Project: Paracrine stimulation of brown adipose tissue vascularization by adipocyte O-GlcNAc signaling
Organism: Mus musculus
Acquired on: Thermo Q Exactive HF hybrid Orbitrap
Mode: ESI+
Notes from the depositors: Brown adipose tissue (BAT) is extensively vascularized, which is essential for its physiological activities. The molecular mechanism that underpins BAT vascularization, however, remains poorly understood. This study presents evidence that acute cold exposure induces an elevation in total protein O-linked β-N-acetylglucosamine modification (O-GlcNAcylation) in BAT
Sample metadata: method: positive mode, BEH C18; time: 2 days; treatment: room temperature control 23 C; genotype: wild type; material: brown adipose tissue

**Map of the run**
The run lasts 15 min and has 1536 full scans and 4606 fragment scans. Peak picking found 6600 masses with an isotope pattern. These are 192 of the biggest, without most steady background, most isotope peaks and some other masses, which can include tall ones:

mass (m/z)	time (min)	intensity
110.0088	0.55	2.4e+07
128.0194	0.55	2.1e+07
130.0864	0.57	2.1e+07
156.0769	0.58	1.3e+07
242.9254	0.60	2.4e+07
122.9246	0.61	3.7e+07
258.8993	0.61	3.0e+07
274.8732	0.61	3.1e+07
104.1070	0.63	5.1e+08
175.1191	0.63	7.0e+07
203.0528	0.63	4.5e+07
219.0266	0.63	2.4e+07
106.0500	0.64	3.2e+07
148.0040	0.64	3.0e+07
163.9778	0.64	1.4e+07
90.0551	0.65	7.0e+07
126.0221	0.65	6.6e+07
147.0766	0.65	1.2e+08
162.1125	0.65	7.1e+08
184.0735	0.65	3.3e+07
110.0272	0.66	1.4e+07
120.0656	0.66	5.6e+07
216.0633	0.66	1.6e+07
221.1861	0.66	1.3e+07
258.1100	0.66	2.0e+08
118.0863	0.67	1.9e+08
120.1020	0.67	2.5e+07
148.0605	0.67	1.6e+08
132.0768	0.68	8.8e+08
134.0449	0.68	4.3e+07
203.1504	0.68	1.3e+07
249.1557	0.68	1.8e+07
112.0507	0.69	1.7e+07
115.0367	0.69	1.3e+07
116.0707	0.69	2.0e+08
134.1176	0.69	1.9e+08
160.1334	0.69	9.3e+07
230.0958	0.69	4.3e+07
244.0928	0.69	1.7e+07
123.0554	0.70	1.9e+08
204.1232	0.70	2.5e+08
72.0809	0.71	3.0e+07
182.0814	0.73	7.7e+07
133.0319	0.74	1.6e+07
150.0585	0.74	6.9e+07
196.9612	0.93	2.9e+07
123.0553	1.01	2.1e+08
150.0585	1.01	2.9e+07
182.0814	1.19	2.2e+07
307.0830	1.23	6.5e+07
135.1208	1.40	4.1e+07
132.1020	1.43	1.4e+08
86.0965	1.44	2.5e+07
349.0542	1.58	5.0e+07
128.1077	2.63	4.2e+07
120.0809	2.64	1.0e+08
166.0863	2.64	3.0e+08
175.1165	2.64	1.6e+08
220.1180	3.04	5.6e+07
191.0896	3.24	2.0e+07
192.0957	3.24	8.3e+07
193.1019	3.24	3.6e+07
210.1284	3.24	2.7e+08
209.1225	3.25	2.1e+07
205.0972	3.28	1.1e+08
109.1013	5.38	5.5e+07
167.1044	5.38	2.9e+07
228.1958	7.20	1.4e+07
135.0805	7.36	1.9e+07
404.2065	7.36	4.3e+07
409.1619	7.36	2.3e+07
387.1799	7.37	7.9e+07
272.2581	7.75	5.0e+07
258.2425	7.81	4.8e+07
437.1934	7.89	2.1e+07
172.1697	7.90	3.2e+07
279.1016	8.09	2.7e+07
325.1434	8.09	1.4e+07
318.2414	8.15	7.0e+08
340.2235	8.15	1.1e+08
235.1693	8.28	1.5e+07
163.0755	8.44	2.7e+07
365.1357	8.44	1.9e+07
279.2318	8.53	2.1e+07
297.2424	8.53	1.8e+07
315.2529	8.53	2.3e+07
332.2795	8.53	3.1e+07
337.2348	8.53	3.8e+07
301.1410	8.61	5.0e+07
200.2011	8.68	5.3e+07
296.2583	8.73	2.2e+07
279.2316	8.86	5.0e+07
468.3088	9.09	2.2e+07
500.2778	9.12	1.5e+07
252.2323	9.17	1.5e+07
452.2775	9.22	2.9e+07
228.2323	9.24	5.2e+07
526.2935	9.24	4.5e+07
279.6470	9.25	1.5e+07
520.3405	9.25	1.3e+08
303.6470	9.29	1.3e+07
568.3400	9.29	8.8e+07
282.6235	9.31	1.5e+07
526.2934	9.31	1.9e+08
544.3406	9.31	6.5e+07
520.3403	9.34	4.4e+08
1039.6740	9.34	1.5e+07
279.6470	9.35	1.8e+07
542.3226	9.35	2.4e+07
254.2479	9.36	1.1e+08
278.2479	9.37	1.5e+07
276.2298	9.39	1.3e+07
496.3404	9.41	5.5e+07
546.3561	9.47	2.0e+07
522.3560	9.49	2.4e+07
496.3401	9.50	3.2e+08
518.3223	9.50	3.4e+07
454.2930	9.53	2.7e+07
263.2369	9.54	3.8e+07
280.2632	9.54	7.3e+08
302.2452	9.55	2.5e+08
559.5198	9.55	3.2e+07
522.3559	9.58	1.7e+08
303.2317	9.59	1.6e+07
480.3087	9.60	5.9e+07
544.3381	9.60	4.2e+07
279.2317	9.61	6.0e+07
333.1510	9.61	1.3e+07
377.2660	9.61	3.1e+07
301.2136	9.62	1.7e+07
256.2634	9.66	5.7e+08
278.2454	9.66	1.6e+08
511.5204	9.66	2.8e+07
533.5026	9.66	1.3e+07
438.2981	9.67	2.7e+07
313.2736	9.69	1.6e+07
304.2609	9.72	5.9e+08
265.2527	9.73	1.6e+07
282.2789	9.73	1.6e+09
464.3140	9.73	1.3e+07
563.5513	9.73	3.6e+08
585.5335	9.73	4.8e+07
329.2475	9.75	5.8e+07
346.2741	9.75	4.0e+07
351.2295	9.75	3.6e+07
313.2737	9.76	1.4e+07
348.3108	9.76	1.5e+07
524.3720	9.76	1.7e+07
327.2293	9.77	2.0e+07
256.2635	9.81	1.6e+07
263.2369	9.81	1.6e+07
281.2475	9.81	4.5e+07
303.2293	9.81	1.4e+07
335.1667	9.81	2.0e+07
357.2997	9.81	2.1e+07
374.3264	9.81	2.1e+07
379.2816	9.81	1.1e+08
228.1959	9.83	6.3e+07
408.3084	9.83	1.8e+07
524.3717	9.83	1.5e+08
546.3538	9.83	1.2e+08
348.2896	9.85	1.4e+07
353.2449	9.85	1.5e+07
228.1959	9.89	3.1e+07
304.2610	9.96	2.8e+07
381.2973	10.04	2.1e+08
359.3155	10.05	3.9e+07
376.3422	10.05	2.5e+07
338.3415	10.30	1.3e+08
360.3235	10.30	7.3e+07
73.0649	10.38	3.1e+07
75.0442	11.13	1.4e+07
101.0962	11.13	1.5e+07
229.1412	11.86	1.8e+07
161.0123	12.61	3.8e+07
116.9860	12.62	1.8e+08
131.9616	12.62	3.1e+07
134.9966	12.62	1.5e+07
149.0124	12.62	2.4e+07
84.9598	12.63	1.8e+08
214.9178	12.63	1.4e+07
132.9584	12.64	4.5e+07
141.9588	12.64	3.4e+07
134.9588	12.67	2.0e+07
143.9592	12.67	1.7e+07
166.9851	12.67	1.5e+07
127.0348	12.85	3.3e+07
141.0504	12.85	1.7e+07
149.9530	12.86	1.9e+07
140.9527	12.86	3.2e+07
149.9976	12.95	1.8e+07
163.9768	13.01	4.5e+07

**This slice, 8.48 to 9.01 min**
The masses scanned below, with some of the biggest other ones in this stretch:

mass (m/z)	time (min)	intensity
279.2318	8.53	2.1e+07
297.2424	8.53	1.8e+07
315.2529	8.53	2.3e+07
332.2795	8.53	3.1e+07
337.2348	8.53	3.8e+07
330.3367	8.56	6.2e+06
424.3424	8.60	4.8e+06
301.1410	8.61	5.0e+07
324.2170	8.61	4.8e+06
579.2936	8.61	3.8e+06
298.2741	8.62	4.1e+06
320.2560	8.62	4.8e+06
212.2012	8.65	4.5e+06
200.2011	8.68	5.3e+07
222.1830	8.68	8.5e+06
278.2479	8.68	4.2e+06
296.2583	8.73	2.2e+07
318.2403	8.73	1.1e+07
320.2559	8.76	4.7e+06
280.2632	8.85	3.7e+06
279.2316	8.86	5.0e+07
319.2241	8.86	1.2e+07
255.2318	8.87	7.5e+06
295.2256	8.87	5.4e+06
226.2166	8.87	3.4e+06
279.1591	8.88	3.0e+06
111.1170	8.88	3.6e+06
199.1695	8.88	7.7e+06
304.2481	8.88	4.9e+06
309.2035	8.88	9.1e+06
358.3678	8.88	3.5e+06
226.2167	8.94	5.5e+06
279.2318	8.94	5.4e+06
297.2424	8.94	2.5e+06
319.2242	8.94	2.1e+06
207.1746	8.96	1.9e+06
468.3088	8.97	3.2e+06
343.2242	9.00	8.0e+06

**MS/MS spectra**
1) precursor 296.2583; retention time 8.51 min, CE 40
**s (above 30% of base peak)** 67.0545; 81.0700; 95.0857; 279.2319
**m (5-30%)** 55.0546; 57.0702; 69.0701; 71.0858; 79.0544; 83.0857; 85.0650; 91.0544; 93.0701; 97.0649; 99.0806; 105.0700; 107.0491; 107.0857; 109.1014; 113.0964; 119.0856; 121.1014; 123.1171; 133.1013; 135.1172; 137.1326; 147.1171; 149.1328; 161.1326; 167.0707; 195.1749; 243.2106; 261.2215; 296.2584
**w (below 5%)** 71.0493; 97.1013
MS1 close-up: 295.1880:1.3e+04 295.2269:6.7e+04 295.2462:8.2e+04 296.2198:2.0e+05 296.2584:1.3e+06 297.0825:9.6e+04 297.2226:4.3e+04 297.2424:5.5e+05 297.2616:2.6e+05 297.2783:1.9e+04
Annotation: The ion is C18H34NO2+.
Peak formulas, by exact mass: m/z 55.0546 C4H7+; m/z 57.0702 C4H9+; m/z 67.0545 C5H7+; m/z 69.0701 C5H9+; m/z 71.0493 C4H7O+; m/z 71.0858 C5H11+; m/z 79.0544 C6H7+; m/z 81.0700 C6H9+; m/z 83.0857 C6H11+; m/z 85.0650 C5H9O+; m/z 91.0544 C7H7+; m/z 93.0701 C7H9+; m/z 95.0857 C7H11+; m/z 97.0649 C6H9O+; m/z 97.1013 C7H13+; m/z 99.0806 C6H11O+; m/z 105.0700 C8H9+; m/z 107.0491 C7H7O+; m/z 107.0857 C8H11+; m/z 109.1014 C8H13+; m/z 113.0964 C7H13O+; m/z 119.0856 C9H11+; m/z 121.1014 C9H13+; m/z 123.1171 C9H15+; m/z 133.1013 C10H13+; m/z 135.1172 C10H15+; m/z 137.1326 C10H17+; m/z 147.1171 C11H15+; m/z 149.1328 C11H17+; m/z 161.1326 C12H17+; m/z 195.1749 C13H23O+; m/z 243.2106 C18H27+ loss of 2 H2O + NH3; m/z 261.2215 C18H29O+ loss of H2O + NH3; m/z 279.2319 C18H31O2+ loss of NH3; m/z 296.2584 C18H34NO2+ (precursor)

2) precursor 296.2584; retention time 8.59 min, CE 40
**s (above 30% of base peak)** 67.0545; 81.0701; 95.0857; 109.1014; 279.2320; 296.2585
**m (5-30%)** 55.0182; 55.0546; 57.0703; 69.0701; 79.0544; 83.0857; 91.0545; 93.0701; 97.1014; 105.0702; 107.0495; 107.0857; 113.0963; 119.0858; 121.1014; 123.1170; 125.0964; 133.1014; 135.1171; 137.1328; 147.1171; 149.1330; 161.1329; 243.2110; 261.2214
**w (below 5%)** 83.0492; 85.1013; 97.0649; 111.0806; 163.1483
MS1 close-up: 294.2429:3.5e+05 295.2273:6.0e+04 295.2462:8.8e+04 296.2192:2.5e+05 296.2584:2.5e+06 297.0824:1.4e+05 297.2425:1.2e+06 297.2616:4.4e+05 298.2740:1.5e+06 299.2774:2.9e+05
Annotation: The ion is C18H34NO2+.
Peak formulas, by exact mass: m/z 55.0182 C3H3O+; m/z 55.0546 C4H7+; m/z 57.0703 C4H9+; m/z 67.0545 C5H7+; m/z 69.0701 C5H9+; m/z 79.0544 C6H7+; m/z 81.0701 C6H9+; m/z 83.0492 C5H7O+; m/z 83.0857 C6H11+; m/z 85.1013 C6H13+; m/z 91.0545 C7H7+; m/z 93.0701 C7H9+; m/z 95.0857 C7H11+; m/z 97.0649 C6H9O+; m/z 97.1014 C7H13+; m/z 105.0702 C8H9+; m/z 107.0495 C7H7O+; m/z 107.0857 C8H11+; m/z 109.1014 C8H13+; m/z 111.0806 C7H11O+; m/z 113.0963 C7H13O+; m/z 119.0858 C9H11+; m/z 121.1014 C9H13+; m/z 123.1170 C9H15+; m/z 125.0964 C8H13O+; m/z 133.1014 C10H13+; m/z 135.1171 C10H15+; m/z 137.1328 C10H17+; m/z 147.1171 C11H15+; m/z 149.1330 C11H17+; m/z 161.1329 C12H17+; m/z 163.1483 C12H19+; m/z 243.2110 C18H27+ loss of 2 H2O + NH3; m/z 261.2214 C18H29O+ loss of H2O + NH3; m/z 279.2320 C18H31O2+ loss of NH3; m/z 296.2585 C18H34NO2+ (precursor)

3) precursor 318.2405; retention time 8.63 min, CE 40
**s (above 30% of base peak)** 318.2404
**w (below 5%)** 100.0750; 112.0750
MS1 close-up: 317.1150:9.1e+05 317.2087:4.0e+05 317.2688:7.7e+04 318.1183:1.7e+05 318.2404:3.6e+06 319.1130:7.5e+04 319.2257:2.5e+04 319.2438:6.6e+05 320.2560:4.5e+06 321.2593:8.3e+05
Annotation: The ion is C18H33NNaO2+. This ion alone may not settle the call.
Peak formulas, by exact mass: m/z 100.0750 C5H10NO+; m/z 112.0750 C6H10NO+; m/z 318.2404 C18H33NNaO2+ (precursor)

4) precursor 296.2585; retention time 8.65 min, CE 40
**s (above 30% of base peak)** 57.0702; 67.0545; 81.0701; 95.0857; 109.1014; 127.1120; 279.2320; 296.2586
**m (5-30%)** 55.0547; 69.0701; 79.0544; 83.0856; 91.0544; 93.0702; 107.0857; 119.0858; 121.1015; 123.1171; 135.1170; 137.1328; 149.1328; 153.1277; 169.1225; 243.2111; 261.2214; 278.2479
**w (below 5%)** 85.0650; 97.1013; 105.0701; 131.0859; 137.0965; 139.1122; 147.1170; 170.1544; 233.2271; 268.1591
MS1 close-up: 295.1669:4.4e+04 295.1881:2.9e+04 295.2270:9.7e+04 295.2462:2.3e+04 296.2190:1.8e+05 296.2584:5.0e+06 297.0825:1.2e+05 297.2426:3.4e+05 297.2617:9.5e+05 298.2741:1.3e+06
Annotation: The ion is C18H34NO2+.
Peak formulas, by exact mass: m/z 55.0547 C4H7+; m/z 57.0702 C4H9+; m/z 67.0545 C5H7+; m/z 69.0701 C5H9+; m/z 79.0544 C6H7+; m/z 81.0701 C6H9+; m/z 83.0856 C6H11+; m/z 85.0650 C5H9O+; m/z 91.0544 C7H7+; m/z 93.0702 C7H9+; m/z 95.0857 C7H11+; m/z 105.0701 C8H9+; m/z 107.0857 C8H11+; m/z 109.1014 C8H13+; m/z 119.0858 C9H11+; m/z 121.1015 C9H13+; m/z 123.1171 C9H15+; m/z 127.1120 C8H15O+; m/z 135.1170 C10H15+; m/z 137.0965 C9H13O+; m/z 137.1328 C10H17+; m/z 147.1170 C11H15+; m/z 149.1328 C11H17+; m/z 153.1277 C10H17O+; m/z 169.1225 C10H17O2+; m/z 170.1544 C10H20NO+; m/z 233.2271 C17H29+ loss of CH5NO2; m/z 243.2111 C18H27+ loss of 2 H2O + NH3; m/z 261.2214 C18H29O+ loss of H2O + NH3; m/z 278.2479 C18H32NO+ loss of H2O; m/z 279.2320 C18H31O2+ loss of NH3; m/z 296.2586 C18H34NO2+ (precursor)

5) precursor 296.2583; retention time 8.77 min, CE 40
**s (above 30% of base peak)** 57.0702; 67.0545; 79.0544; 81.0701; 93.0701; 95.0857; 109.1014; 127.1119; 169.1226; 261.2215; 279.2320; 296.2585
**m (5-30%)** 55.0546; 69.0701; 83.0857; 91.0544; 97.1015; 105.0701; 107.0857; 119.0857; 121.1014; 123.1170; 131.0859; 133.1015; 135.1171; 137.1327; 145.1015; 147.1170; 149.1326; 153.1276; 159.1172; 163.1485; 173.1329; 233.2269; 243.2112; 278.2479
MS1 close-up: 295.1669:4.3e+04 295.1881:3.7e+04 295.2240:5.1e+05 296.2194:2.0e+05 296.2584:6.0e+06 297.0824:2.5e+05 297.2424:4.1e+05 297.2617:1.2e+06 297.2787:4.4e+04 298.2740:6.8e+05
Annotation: The ion is C18H34NO2+.
Peak formulas, by exact mass: m/z 55.0546 C4H7+; m/z 57.0702 C4H9+; m/z 67.0545 C5H7+; m/z 69.0701 C5H9+; m/z 79.0544 C6H7+; m/z 81.0701 C6H9+; m/z 83.0857 C6H11+; m/z 91.0544 C7H7+; m/z 93.0701 C7H9+; m/z 95.0857 C7H11+; m/z 97.1015 C7H13+; m/z 105.0701 C8H9+; m/z 107.0857 C8H11+; m/z 109.1014 C8H13+; m/z 119.0857 C9H11+; m/z 121.1014 C9H13+; m/z 123.1170 C9H15+; m/z 127.1119 C8H15O+; m/z 131.0859 C10H11+; m/z 133.1015 C10H13+; m/z 135.1171 C10H15+; m/z 137.1327 C10H17+; m/z 145.1015 C11H13+; m/z 147.1170 C11H15+; m/z 149.1326 C11H17+; m/z 153.1276 C10H17O+; m/z 159.1172 C12H15+; m/z 163.1485 C12H19+; m/z 169.1226 C10H17O2+; m/z 233.2269 C17H29+ loss of CH5NO2; m/z 243.2112 C18H27+ loss of 2 H2O + NH3; m/z 261.2215 C18H29O+ loss of H2O + NH3; m/z 278.2479 C18H32NO+ loss of H2O; m/z 279.2320 C18H31O2+ loss of NH3; m/z 296.2585 C18H34NO2+ (precursor)

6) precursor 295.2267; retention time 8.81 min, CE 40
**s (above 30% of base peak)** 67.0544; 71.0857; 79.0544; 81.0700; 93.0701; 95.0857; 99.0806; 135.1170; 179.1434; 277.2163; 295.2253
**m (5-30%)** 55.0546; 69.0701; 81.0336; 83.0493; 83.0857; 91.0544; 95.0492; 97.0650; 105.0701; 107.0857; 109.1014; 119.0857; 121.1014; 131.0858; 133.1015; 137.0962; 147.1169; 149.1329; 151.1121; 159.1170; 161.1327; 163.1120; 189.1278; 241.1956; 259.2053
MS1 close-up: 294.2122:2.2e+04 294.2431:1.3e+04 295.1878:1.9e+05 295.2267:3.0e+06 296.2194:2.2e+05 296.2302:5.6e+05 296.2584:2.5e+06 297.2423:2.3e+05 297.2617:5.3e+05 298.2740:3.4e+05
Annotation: C18H31O3+; most likely C18H30O3 as [M+H]+. No structure assigned.
Peak formulas, by exact mass: m/z 55.0546 C4H7+; m/z 67.0544 C5H7+; m/z 69.0701 C5H9+; m/z 71.0857 C5H11+; m/z 79.0544 C6H7+; m/z 81.0336 C5H5O+; m/z 81.0700 C6H9+; m/z 83.0493 C5H7O+; m/z 83.0857 C6H11+; m/z 91.0544 C7H7+; m/z 93.0701 C7H9+; m/z 95.0492 C6H7O+; m/z 95.0857 C7H11+; m/z 97.0650 C6H9O+; m/z 99.0806 C6H11O+; m/z 105.0701 C8H9+; m/z 107.0857 C8H11+; m/z 109.1014 C8H13+; m/z 119.0857 C9H11+; m/z 121.1014 C9H13+; m/z 131.0858 C10H11+; m/z 133.1015 C10H13+; m/z 135.1170 C10H15+; m/z 137.0962 C9H13O+; m/z 147.1169 C11H15+; m/z 149.1329 C11H17+; m/z 151.1121 C10H15O+; m/z 159.1170 C12H15+; m/z 161.1327 C12H17+; m/z 163.1120 C11H15O+; m/z 179.1434 C12H19O+; m/z 241.1956 C18H25+ loss of 3 H2O; m/z 259.2053 C18H27O+ loss of 2 H2O; m/z 277.2163 C18H29O2+ loss of H2O; m/z 295.2253 C18H31O3+ (precursor)

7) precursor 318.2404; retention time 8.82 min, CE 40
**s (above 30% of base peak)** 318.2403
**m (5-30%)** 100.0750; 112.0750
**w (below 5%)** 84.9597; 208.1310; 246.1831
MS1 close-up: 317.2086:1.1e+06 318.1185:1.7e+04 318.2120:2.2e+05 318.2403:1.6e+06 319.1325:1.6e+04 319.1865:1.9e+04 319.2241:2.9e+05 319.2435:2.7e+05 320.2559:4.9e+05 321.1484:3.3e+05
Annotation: The ion is C18H33NNaO2+. This ion alone may not settle the call.
Peak formulas, by exact mass: m/z 100.0750 C5H10NO+; m/z 112.0750 C6H10NO+; m/z 208.1310 C10H19NNaO2+; m/z 246.1831 C14H25NNaO+ loss of C4H8O; m/z 318.2403 C18H33NNaO2+ (precursor)

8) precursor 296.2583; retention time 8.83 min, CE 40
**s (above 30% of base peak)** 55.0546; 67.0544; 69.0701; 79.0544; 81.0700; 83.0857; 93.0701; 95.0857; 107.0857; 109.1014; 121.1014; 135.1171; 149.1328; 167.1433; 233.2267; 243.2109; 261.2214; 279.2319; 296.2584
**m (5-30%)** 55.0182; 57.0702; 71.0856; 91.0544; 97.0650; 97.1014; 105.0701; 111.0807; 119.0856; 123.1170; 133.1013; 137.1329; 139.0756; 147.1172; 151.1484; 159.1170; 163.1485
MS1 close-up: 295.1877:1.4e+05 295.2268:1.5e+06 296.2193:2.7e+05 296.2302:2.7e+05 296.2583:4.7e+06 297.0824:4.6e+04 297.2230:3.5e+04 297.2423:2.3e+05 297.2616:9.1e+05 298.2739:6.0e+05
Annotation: The ion is C18H34NO2+.
Peak formulas, by exact mass: m/z 55.0182 C3H3O+; m/z 55.0546 C4H7+; m/z 57.0702 C4H9+; m/z 67.0544 C5H7+; m/z 69.0701 C5H9+; m/z 71.0856 C5H11+; m/z 79.0544 C6H7+; m/z 81.0700 C6H9+; m/z 83.0857 C6H11+; m/z 91.0544 C7H7+; m/z 93.0701 C7H9+; m/z 95.0857 C7H11+; m/z 97.0650 C6H9O+; m/z 97.1014 C7H13+; m/z 105.0701 C8H9+; m/z 107.0857 C8H11+; m/z 109.1014 C8H13+; m/z 111.0807 C7H11O+; m/z 119.0856 C9H11+; m/z 121.1014 C9H13+; m/z 123.1170 C9H15+; m/z 133.1013 C10H13+; m/z 135.1171 C10H15+; m/z 137.1329 C10H17+; m/z 139.0756 C8H11O2+; m/z 147.1172 C11H15+; m/z 149.1328 C11H17+; m/z 151.1484 C11H19+; m/z 159.1170 C12H15+; m/z 163.1485 C12H19+; m/z 167.1433 C11H19O+; m/z 233.2267 C17H29+ loss of CH5NO2; m/z 243.2109 C18H27+ loss of 2 H2O + NH3; m/z 261.2214 C18H29O+ loss of H2O + NH3; m/z 279.2319 C18H31O2+ loss of NH3; m/z 296.2584 C18H34NO2+ (precursor)

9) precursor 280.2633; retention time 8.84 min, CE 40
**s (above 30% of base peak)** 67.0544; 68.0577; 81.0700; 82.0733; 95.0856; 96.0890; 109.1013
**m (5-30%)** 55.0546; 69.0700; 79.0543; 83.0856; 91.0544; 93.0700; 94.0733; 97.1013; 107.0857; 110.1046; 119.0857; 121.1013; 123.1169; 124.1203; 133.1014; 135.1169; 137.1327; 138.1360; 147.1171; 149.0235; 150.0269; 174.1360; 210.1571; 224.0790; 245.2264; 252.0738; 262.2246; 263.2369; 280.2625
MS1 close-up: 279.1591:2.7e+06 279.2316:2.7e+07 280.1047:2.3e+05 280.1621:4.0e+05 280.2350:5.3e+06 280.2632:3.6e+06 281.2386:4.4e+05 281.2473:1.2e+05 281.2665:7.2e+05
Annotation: The ion is C18H34NO+.
Peak formulas, by exact mass: m/z 55.0546 C4H7+; m/z 67.0544 C5H7+; m/z 69.0700 C5H9+; m/z 79.0543 C6H7+; m/z 81.0700 C6H9+; m/z 83.0856 C6H11+; m/z 91.0544 C7H7+; m/z 93.0700 C7H9+; m/z 95.0856 C7H11+; m/z 97.1013 C7H13+; m/z 107.0857 C8H11+; m/z 109.1013 C8H13+; m/z 119.0857 C9H11+; m/z 121.1013 C9H13+; m/z 123.1169 C9H15+; m/z 133.1014 C10H13+; m/z 135.1169 C10H15+; m/z 137.1327 C10H17+; m/z 147.1171 C11H15+; m/z 245.2264 C18H29+ loss of H2O + NH3; m/z 263.2369 C18H31O+ loss of NH3; m/z 280.2625 C18H34NO+ (precursor)

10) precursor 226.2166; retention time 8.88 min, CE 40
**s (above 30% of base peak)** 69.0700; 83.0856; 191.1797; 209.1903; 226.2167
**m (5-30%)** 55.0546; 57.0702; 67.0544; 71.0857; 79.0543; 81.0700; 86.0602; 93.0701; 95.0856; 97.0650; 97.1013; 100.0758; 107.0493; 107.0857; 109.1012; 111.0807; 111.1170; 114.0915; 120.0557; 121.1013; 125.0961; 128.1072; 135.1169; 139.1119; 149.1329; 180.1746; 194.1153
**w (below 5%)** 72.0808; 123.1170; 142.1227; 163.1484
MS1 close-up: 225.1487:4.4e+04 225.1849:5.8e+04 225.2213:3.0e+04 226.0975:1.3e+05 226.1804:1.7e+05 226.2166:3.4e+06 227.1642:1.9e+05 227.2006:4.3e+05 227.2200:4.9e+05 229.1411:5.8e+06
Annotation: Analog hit: FA 18:1 amide | [M+H]+ | delta -56.0626 | -C4H8. That gives C14H27NO ([M+H]+). Likely change: C4H8 fewer (shorter chain).
Peak formulas, by exact mass: m/z 55.0546 C4H7+; m/z 57.0702 C4H9+; m/z 67.0544 C5H7+; m/z 69.0700 C5H9+; m/z 71.0857 C5H11+; m/z 72.0808 C4H10N+; m/z 79.0543 C6H7+; m/z 81.0700 C6H9+; m/z 83.0856 C6H11+; m/z 86.0602 C4H8NO+; m/z 93.0701 C7H9+; m/z 95.0856 C7H11+; m/z 97.0650 C6H9O+; m/z 97.1013 C7H13+; m/z 100.0758 C5H10NO+; m/z 107.0857 C8H11+; m/z 109.1012 C8H13+; m/z 111.0807 C7H11O+; m/z 111.1170 C8H15+; m/z 114.0915 C6H12NO+; m/z 121.1013 C9H13+; m/z 123.1170 C9H15+; m/z 125.0961 C8H13O+; m/z 128.1072 C7H14NO+ loss of C7H14; m/z 139.1119 C9H15O+ loss of C5H13N; m/z 142.1227 C8H16NO+ loss of C6H12; m/z 149.1329 C11H17+; m/z 163.1484 C12H19+; m/z 191.1797 C14H23+ loss of H2O + NH3; m/z 209.1903 C14H25O+ loss of NH3; m/z 226.2167 C14H28NO+ (precursor)

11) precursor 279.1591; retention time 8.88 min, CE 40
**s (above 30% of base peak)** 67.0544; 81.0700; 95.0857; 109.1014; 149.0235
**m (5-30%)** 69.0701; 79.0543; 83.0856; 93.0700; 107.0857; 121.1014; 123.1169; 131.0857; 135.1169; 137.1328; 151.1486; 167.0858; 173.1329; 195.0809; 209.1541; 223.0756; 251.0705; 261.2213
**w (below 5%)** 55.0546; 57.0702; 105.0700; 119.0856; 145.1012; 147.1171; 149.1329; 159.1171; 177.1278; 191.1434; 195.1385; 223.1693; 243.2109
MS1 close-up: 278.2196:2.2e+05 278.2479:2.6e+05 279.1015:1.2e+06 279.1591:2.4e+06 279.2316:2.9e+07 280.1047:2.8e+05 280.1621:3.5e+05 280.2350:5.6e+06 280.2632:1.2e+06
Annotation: C16H23O4+; most likely C16H22O4 as [M+H]+. No structure assigned.
Peak formulas, by exact mass: m/z 55.0546 C4H7+; m/z 67.0544 C5H7+; m/z 69.0701 C5H9+; m/z 79.0543 C6H7+; m/z 81.0700 C6H9+; m/z 83.0856 C6H11+; m/z 93.0700 C7H9+; m/z 95.0857 C7H11+; m/z 107.0857 C8H11+; m/z 109.1014 C8H13+; m/z 121.1014 C9H13+; m/z 123.1169 C9H15+; m/z 131.0857 C10H11+; m/z 135.1169 C10H15+; m/z 137.1328 C10H17+; m/z 149.0235 C8H5O3+; m/z 149.1329 C11H17+; m/z 151.1486 C11H19+; m/z 159.1171 C12H15+; m/z 167.0858 C13H11+; m/z 173.1329 C13H17+; m/z 195.0809 C14H11O+; m/z 195.1385 C12H19O2+ loss of C4H4O2; m/z 209.1541 C13H21O2+ loss of C3H2O2

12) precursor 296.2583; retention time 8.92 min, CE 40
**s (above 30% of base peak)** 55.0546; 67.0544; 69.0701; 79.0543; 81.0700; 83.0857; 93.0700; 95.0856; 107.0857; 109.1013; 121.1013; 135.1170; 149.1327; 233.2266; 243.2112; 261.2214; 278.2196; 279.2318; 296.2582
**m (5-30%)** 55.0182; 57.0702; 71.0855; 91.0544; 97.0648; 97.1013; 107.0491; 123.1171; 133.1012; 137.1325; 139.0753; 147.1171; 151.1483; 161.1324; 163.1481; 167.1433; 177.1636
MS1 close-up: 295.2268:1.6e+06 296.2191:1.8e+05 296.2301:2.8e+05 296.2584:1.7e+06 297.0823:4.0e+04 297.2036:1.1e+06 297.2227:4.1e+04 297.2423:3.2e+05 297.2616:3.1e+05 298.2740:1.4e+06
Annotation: The ion is C18H34NO2+.
Peak formulas, by exact mass: m/z 55.0182 C3H3O+; m/z 55.0546 C4H7+; m/z 57.0702 C4H9+; m/z 67.0544 C5H7+; m/z 69.0701 C5H9+; m/z 71.0855 C5H11+; m/z 79.0543 C6H7+; m/z 81.0700 C6H9+; m/z 83.0857 C6H11+; m/z 91.0544 C7H7+; m/z 93.0700 C7H9+; m/z 95.0856 C7H11+; m/z 97.0648 C6H9O+; m/z 97.1013 C7H13+; m/z 107.0491 C7H7O+; m/z 107.0857 C8H11+; m/z 109.1013 C8H13+; m/z 121.1013 C9H13+; m/z 123.1171 C9H15+; m/z 133.1012 C10H13+; m/z 135.1170 C10H15+; m/z 137.1325 C10H17+; m/z 139.0753 C8H11O2+; m/z 147.1171 C11H15+; m/z 149.1327 C11H17+; m/z 151.1483 C11H19+; m/z 161.1324 C12H17+; m/z 163.1481 C12H19+; m/z 167.1433 C11H19O+; m/z 177.1636 C13H21+; m/z 233.2266 C17H29+ loss of CH5NO2; m/z 243.2112 C18H27+ loss of 2 H2O + NH3; m/z 261.2214 C18H29O+ loss of H2O + NH3; m/z 279.2318 C18H31O2+ loss of NH3; m/z 296.2582 C18H34NO2+ (precursor)

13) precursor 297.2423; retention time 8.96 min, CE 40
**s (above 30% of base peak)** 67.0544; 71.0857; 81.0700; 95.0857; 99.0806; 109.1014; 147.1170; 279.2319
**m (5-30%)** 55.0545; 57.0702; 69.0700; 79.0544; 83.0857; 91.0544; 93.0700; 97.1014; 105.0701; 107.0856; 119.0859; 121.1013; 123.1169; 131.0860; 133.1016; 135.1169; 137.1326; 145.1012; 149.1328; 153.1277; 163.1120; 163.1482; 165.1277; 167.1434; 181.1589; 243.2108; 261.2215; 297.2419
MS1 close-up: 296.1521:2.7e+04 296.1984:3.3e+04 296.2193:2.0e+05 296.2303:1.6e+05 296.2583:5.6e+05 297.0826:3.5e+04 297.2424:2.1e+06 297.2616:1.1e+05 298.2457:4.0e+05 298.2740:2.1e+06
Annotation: The ion is C18H33O3+.
Peak formulas, by exact mass: m/z 55.0545 C4H7+; m/z 57.0702 C4H9+; m/z 67.0544 C5H7+; m/z 69.0700 C5H9+; m/z 71.0857 C5H11+; m/z 79.0544 C6H7+; m/z 81.0700 C6H9+; m/z 83.0857 C6H11+; m/z 91.0544 C7H7+; m/z 93.0700 C7H9+; m/z 95.0857 C7H11+; m/z 97.1014 C7H13+; m/z 99.0806 C6H11O+; m/z 105.0701 C8H9+; m/z 107.0856 C8H11+; m/z 109.1014 C8H13+; m/z 119.0859 C9H11+; m/z 121.1013 C9H13+; m/z 123.1169 C9H15+; m/z 131.0860 C10H11+; m/z 133.1016 C10H13+; m/z 135.1169 C10H15+; m/z 137.1326 C10H17+; m/z 145.1012 C11H13+; m/z 147.1170 C11H15+; m/z 149.1328 C11H17+; m/z 153.1277 C10H17O+; m/z 163.1120 C11H15O+; m/z 163.1482 C12H19+; m/z 165.1277 C11H17O+; m/z 167.1434 C11H19O+; m/z 181.1589 C12H21O+; m/z 243.2108 C18H27+ loss of 3 H2O; m/z 261.2215 C18H29O+ loss of 2 H2O; m/z 279.2319 C18H31O2+ loss of H2O; m/z 297.2419 C18H33O3+ (precursor)

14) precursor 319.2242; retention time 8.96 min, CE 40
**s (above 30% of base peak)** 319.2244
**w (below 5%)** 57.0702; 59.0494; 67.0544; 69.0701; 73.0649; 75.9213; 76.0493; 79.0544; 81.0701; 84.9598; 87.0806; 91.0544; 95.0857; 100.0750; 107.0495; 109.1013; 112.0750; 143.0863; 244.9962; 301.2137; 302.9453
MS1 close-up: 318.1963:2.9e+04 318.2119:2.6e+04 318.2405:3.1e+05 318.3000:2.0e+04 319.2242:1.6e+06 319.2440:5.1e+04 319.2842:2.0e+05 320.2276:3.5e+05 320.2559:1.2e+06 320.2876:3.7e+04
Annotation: Appears at about the same time as scan 13, and together they fit one molecule, C18H32O3, as [M+H]+ there and [M+Na]+ here. That would make the ion C18H32NaO3+.
Peak formulas, by exact mass: m/z 57.0702 C4H9+; m/z 59.0494 C3H7O+; m/z 67.0544 C5H7+; m/z 69.0701 C5H9+; m/z 73.0649 C4H9O+; m/z 79.0544 C6H7+; m/z 81.0701 C6H9+; m/z 87.0806 C5H11O+; m/z 91.0544 C7H7+; m/z 95.0857 C7H11+; m/z 107.0495 C7H7O+; m/z 109.1013 C8H13+; m/z 143.0863 C11H11+; m/z 301.2137 C18H30NaO2+ loss of H2O; m/z 319.2244 C18H32NaO3+ (precursor)

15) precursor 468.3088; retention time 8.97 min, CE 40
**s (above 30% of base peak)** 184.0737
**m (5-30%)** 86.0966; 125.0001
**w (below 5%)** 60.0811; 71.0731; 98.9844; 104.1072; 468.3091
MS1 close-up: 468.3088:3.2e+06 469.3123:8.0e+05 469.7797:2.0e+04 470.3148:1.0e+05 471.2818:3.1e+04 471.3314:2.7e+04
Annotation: LPC 14:0, C22H46NO7P, [M+H]+ (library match). The spectrum gives chain length, not branching or attachment site.
Peak formulas, by exact mass: m/z 60.0811 C3H10N+; m/z 86.0966 C5H12N+; m/z 98.9844 H4O4P+; m/z 104.1072 C5H14NO+; m/z 125.0001 C2H6O4P+; m/z 184.0737 C5H15NO4P+; m/z 468.3091 C22H47NO7P+ (precursor)

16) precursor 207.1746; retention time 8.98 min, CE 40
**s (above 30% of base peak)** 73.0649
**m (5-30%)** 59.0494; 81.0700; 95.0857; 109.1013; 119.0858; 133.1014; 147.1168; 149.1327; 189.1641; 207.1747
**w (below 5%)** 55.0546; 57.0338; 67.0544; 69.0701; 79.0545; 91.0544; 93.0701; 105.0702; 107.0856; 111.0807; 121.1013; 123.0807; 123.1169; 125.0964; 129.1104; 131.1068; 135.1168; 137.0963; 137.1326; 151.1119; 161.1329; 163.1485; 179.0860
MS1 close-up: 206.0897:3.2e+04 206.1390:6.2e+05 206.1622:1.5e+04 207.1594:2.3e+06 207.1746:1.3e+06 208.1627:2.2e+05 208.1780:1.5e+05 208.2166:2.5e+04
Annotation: C14H23O+; most likely C14H22O as [M+H]+. No structure assigned. The spectrum may be mixed.
Peak formulas, by exact mass: m/z 59.0494 C3H7O+; m/z 73.0649 C4H9O+; m/z 81.0700 C6H9+; m/z 93.0701 C7H9+; m/z 95.0857 C7H11+; m/z 107.0856 C8H11+; m/z 109.1013 C8H13+ loss of C6H10O; m/z 119.0858 C9H11+ loss of C5H12O; m/z 121.1013 C9H13+ loss of C5H10O; m/z 133.1014 C10H13+ loss of C4H10O; m/z 147.1168 C11H15+ loss of C3H8O; m/z 149.1327 C11H17+ loss of C3H6O; m/z 189.1641 C14H21+ loss of H2O; m/z 207.1747 C14H23O+ (precursor)

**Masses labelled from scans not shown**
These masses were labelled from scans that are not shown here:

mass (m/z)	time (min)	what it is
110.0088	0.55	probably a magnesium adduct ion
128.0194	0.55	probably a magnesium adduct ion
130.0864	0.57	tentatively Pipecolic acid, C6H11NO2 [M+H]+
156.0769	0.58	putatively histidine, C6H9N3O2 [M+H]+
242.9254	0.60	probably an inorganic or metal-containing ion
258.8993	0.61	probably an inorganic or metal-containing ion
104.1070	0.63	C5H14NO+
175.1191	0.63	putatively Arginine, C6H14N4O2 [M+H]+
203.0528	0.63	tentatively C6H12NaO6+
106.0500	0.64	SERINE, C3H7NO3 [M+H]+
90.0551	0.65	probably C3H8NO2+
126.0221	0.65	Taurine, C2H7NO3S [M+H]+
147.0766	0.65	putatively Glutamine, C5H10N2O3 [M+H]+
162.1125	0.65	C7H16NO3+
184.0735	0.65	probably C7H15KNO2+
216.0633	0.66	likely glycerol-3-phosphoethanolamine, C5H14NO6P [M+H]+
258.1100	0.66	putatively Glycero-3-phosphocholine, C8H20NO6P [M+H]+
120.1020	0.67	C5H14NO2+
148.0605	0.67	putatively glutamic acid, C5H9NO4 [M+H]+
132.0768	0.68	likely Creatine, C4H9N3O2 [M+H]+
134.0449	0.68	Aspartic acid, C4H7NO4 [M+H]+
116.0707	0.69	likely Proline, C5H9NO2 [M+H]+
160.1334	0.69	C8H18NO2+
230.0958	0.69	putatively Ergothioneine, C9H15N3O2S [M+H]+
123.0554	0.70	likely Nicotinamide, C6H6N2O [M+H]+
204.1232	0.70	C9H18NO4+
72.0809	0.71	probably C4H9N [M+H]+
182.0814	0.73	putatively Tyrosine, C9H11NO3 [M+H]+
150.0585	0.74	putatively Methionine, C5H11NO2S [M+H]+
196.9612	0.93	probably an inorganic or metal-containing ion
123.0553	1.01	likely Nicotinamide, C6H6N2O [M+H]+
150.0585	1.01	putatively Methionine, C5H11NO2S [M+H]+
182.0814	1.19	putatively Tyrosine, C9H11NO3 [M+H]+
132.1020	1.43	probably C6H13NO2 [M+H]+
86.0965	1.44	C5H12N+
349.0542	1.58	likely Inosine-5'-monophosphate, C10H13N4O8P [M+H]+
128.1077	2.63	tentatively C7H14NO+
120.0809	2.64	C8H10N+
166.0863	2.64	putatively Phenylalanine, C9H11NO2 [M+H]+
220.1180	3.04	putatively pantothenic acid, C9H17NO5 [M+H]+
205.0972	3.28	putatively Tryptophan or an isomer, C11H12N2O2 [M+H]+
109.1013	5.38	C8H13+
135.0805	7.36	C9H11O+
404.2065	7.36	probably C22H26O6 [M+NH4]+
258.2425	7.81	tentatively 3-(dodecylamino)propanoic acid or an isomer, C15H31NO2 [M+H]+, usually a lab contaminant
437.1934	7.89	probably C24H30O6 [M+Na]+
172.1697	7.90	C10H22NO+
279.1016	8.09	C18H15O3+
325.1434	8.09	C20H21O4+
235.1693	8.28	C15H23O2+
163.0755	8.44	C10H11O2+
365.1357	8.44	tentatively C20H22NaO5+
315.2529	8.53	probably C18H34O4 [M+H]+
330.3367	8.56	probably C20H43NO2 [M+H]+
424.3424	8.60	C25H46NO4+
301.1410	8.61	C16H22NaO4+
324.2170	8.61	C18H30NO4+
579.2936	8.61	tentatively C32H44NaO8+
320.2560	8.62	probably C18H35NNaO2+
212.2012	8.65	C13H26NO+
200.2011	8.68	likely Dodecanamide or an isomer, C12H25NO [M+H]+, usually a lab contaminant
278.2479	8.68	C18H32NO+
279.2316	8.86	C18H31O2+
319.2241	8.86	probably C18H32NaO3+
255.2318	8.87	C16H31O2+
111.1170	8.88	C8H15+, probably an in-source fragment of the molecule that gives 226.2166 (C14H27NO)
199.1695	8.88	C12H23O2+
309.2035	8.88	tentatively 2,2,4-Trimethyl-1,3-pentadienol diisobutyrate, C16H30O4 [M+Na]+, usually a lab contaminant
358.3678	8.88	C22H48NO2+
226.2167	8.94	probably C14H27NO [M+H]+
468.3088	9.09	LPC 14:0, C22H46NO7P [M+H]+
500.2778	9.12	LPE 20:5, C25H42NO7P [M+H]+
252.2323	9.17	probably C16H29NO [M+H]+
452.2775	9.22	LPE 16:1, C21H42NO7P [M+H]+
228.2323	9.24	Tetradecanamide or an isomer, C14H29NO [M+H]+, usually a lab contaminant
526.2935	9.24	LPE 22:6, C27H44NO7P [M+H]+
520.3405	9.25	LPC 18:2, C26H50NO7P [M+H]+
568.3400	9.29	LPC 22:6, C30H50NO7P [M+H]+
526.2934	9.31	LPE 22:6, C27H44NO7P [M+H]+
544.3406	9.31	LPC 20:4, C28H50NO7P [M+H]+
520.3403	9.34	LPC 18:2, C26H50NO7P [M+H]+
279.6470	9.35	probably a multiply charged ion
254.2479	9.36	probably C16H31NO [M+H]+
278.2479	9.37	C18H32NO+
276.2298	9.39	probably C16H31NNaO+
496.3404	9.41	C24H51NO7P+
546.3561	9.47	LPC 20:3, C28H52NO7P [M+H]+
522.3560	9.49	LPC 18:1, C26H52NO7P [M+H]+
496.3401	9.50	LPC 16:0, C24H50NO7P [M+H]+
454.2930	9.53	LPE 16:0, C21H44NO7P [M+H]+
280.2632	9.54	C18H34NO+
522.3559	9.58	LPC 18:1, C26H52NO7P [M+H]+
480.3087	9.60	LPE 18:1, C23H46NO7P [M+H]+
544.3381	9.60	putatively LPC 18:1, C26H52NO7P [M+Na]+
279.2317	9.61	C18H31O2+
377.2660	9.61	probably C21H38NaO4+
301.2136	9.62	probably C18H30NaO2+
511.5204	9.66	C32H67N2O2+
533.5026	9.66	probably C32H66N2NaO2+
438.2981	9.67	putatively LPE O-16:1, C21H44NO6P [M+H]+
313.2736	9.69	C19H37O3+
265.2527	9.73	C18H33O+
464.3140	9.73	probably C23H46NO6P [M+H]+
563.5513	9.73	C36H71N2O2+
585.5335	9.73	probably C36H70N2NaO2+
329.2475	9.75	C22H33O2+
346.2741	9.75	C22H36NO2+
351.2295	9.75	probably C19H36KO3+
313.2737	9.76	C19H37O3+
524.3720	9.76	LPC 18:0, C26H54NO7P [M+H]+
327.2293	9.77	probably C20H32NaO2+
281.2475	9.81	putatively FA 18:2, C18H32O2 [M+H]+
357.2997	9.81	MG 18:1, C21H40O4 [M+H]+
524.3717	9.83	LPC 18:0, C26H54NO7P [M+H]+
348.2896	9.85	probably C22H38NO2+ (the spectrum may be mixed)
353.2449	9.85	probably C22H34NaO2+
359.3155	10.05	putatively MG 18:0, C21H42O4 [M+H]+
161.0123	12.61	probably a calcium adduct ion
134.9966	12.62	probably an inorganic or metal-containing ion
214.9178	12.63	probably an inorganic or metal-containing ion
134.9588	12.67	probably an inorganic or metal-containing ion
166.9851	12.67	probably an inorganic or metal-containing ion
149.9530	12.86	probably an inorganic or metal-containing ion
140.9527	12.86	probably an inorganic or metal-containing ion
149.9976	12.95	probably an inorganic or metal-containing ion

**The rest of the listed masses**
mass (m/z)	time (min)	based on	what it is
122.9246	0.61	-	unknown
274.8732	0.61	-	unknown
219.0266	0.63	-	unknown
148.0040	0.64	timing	probably [M+Na]+ of the molecule that gives 126.0221 (Taurine)
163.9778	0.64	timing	probably [M+K]+ of the molecule that gives 126.0221 (Taurine)
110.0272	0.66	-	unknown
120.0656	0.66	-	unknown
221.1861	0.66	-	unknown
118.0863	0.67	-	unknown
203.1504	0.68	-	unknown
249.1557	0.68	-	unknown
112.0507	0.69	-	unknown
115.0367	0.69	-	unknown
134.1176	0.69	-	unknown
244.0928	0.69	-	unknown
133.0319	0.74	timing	probably [M+H-NH3]+ of the molecule that gives 150.0585 (putatively Methionine)
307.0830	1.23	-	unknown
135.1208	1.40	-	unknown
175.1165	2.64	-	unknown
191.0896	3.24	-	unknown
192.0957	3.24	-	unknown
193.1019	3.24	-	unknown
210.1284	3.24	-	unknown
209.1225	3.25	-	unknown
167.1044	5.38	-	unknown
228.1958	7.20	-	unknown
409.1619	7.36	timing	probably [M+Na]+ of the molecule that gives 404.2065 (C22H26O6)
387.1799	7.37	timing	probably [M+H]+ of the molecule that gives 404.2065 (C22H26O6)
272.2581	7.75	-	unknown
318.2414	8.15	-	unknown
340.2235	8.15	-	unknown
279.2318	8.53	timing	probably [M+H-2H2O]+ of the molecule that gives 315.2529 (C18H34O4)
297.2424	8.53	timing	probably [M+H-H2O]+ of the molecule that gives 315.2529 (C18H34O4)
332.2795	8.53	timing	probably [M+NH4]+ of the molecule that gives 315.2529 (C18H34O4)
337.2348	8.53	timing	probably [M+Na]+ of the molecule that gives 315.2529 (C18H34O4)
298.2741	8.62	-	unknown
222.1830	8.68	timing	probably [M+Na]+ of the molecule that gives 200.2011 (likely Dodecanamide or an isomer), usually a lab contaminant
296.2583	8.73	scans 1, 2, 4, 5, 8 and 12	C18H34NO2+
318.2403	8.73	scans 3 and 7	probably C18H33NNaO2+
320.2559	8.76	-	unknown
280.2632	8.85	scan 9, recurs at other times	C18H34NO+ (perhaps background, or a peak's tail)
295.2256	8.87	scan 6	probably C18H30O3 [M+H]+
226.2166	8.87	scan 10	probably C14H27NO [M+H]+
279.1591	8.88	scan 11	probably C16H22O4 [M+H]+
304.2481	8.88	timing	probably [M+NH4]+ of the molecule that gives 309.2035 (C16H30O4), usually a lab contaminant
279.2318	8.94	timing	probably [M+H-H2O]+ of the molecule that gives 297.2424 (C18H32O3)
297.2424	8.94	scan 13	C18H33O3+, which with 319.2242 and 279.2318 fits [M+H]+ of C18H32O3
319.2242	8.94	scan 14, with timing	probably [M+Na]+ of the molecule that gives 297.2424 (C18H32O3)
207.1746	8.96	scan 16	probably C14H22O [M+H]+ (the spectrum may be mixed)
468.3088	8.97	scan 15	putatively LPC 14:0, C22H46NO7P [M+H]+
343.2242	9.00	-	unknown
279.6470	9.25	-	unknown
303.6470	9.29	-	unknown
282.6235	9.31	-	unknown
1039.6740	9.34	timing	probably [2M+H]+ of the molecule that gives 520.3403 (LPC 18:2)
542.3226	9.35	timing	probably [M+Na]+ of the molecule that gives 520.3403 (LPC 18:2)
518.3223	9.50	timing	probably [M+Na]+ of the molecule that gives 496.3401 (LPC 16:0)
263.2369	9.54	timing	probably [M+H-NH3]+ of the molecule that gives 280.2632 (C18H33NO)
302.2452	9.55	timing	probably [M+Na]+ of the molecule that gives 280.2632 (C18H33NO)
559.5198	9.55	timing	probably [2M+H]+ of the molecule that gives 280.2632 (C18H33NO)
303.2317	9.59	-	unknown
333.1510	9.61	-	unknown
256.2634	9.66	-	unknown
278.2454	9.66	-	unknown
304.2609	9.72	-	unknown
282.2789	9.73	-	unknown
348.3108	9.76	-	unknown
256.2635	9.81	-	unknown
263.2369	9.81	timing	probably [M+H-H2O]+ of the molecule that gives 281.2475 (putatively FA 18:2)
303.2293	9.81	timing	probably [M+Na]+ of the molecule that gives 281.2475 (putatively FA 18:2)
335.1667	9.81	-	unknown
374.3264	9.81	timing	probably [M+NH4]+ of the molecule that gives 357.2997 (MG 18:1)
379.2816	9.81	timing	probably [M+Na]+ of the molecule that gives 357.2997 (MG 18:1)
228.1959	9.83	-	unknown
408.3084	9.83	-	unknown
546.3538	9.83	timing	probably [M+Na]+ of the molecule that gives 524.3717 (LPC 18:0)
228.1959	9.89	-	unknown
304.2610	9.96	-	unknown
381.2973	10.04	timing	probably [M+Na]+ of the molecule that gives 359.3155 (putatively MG 18:0)
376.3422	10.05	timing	probably [M+NH4]+ of the molecule that gives 359.3155 (putatively MG 18:0)
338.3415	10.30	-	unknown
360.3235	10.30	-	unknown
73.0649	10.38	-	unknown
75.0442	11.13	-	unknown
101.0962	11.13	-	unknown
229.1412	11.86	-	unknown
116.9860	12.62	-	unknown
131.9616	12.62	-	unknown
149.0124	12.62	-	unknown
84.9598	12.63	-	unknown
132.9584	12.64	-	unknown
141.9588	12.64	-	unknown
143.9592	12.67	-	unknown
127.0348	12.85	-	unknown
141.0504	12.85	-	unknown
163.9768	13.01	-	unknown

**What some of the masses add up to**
- At 0.65 min, 3 masses probably come from one molecule, Taurine (C2H7NO3S): 126.0221 [M+H]+, 148.0040 [M+Na]+ and 163.9778 [M+K]+.
- At 0.74 min, 2 masses probably come from one molecule, putatively Methionine (C5H11NO2S): 150.0585 [M+H]+ and 133.0319 [M+H-NH3]+.
- At 7.36 min, 3 masses probably come from one molecule, C22H26O6: 404.2065 [M+NH4]+, 387.1799 [M+H]+ and 409.1619 [M+Na]+.
- At 8.53 min, 5 masses probably come from one molecule, C18H34O4: 315.2529 [M+H]+, 337.2348 [M+Na]+, 332.2795 [M+NH4]+, 297.2424 [M+H-H2O]+ and 279.2318 [M+H-2H2O]+.
- At 8.68 min, 2 masses probably come from one molecule, likely Dodecanamide or an isomer (C12H25NO), usually a lab contaminant: 200.2011 [M+H]+ and 222.1830 [M+Na]+.
- At 8.87 min, 2 masses probably come from one molecule, C14H27NO: 226.2166 [M+H]+ and 111.1170 fragment.
- At 8.88 min, 2 masses probably come from one molecule, tentatively 2,2,4-Trimethyl-1,3-pentadienol diisobutyrate (C16H30O4), usually a lab contaminant: 309.2035 [M+Na]+ and 304.2481 [M+NH4]+.
- At 8.94 min, 3 masses probably come from one molecule, C18H32O3: 297.2424 [M+H]+, 319.2242 [M+Na]+ and 279.2318 [M+H-H2O]+.
- At 9.34 min, 3 masses probably come from one molecule, LPC 18:2 (C26H50NO7P): 520.3403 [M+H]+, 542.3226 [M+Na]+ and 1039.6740 [2M+H]+.
- At 9.50 min, 2 masses probably come from one molecule, LPC 16:0 (C24H50NO7P): 496.3401 [M+H]+ and 518.3223 [M+Na]+.
- At 9.54 min, 4 masses probably come from one molecule, C18H33NO: 280.2632 [M+H]+, 302.2452 [M+Na]+, 559.5198 [2M+H]+ and 263.2369 [M+H-NH3]+.
- At 9.81 min, 3 masses probably come from one molecule, putatively FA 18:2 (C18H32O2): 281.2475 [M+H]+, 303.2293 [M+Na]+ and 263.2369 [M+H-H2O]+.
- At 9.81 min, 3 masses probably come from one molecule, MG 18:1 (C21H40O4): 357.2997 [M+H]+, 379.2816 [M+Na]+ and 374.3264 [M+NH4]+.
- At 9.83 min, 2 masses probably come from one molecule, LPC 18:0 (C26H54NO7P): 524.3717 [M+H]+ and 546.3538 [M+Na]+.
- At 10.05 min, 3 masses probably come from one molecule, putatively MG 18:0 (C21H42O4): 359.3155 [M+H]+, 381.2973 [M+Na]+ and 376.3422 [M+NH4]+.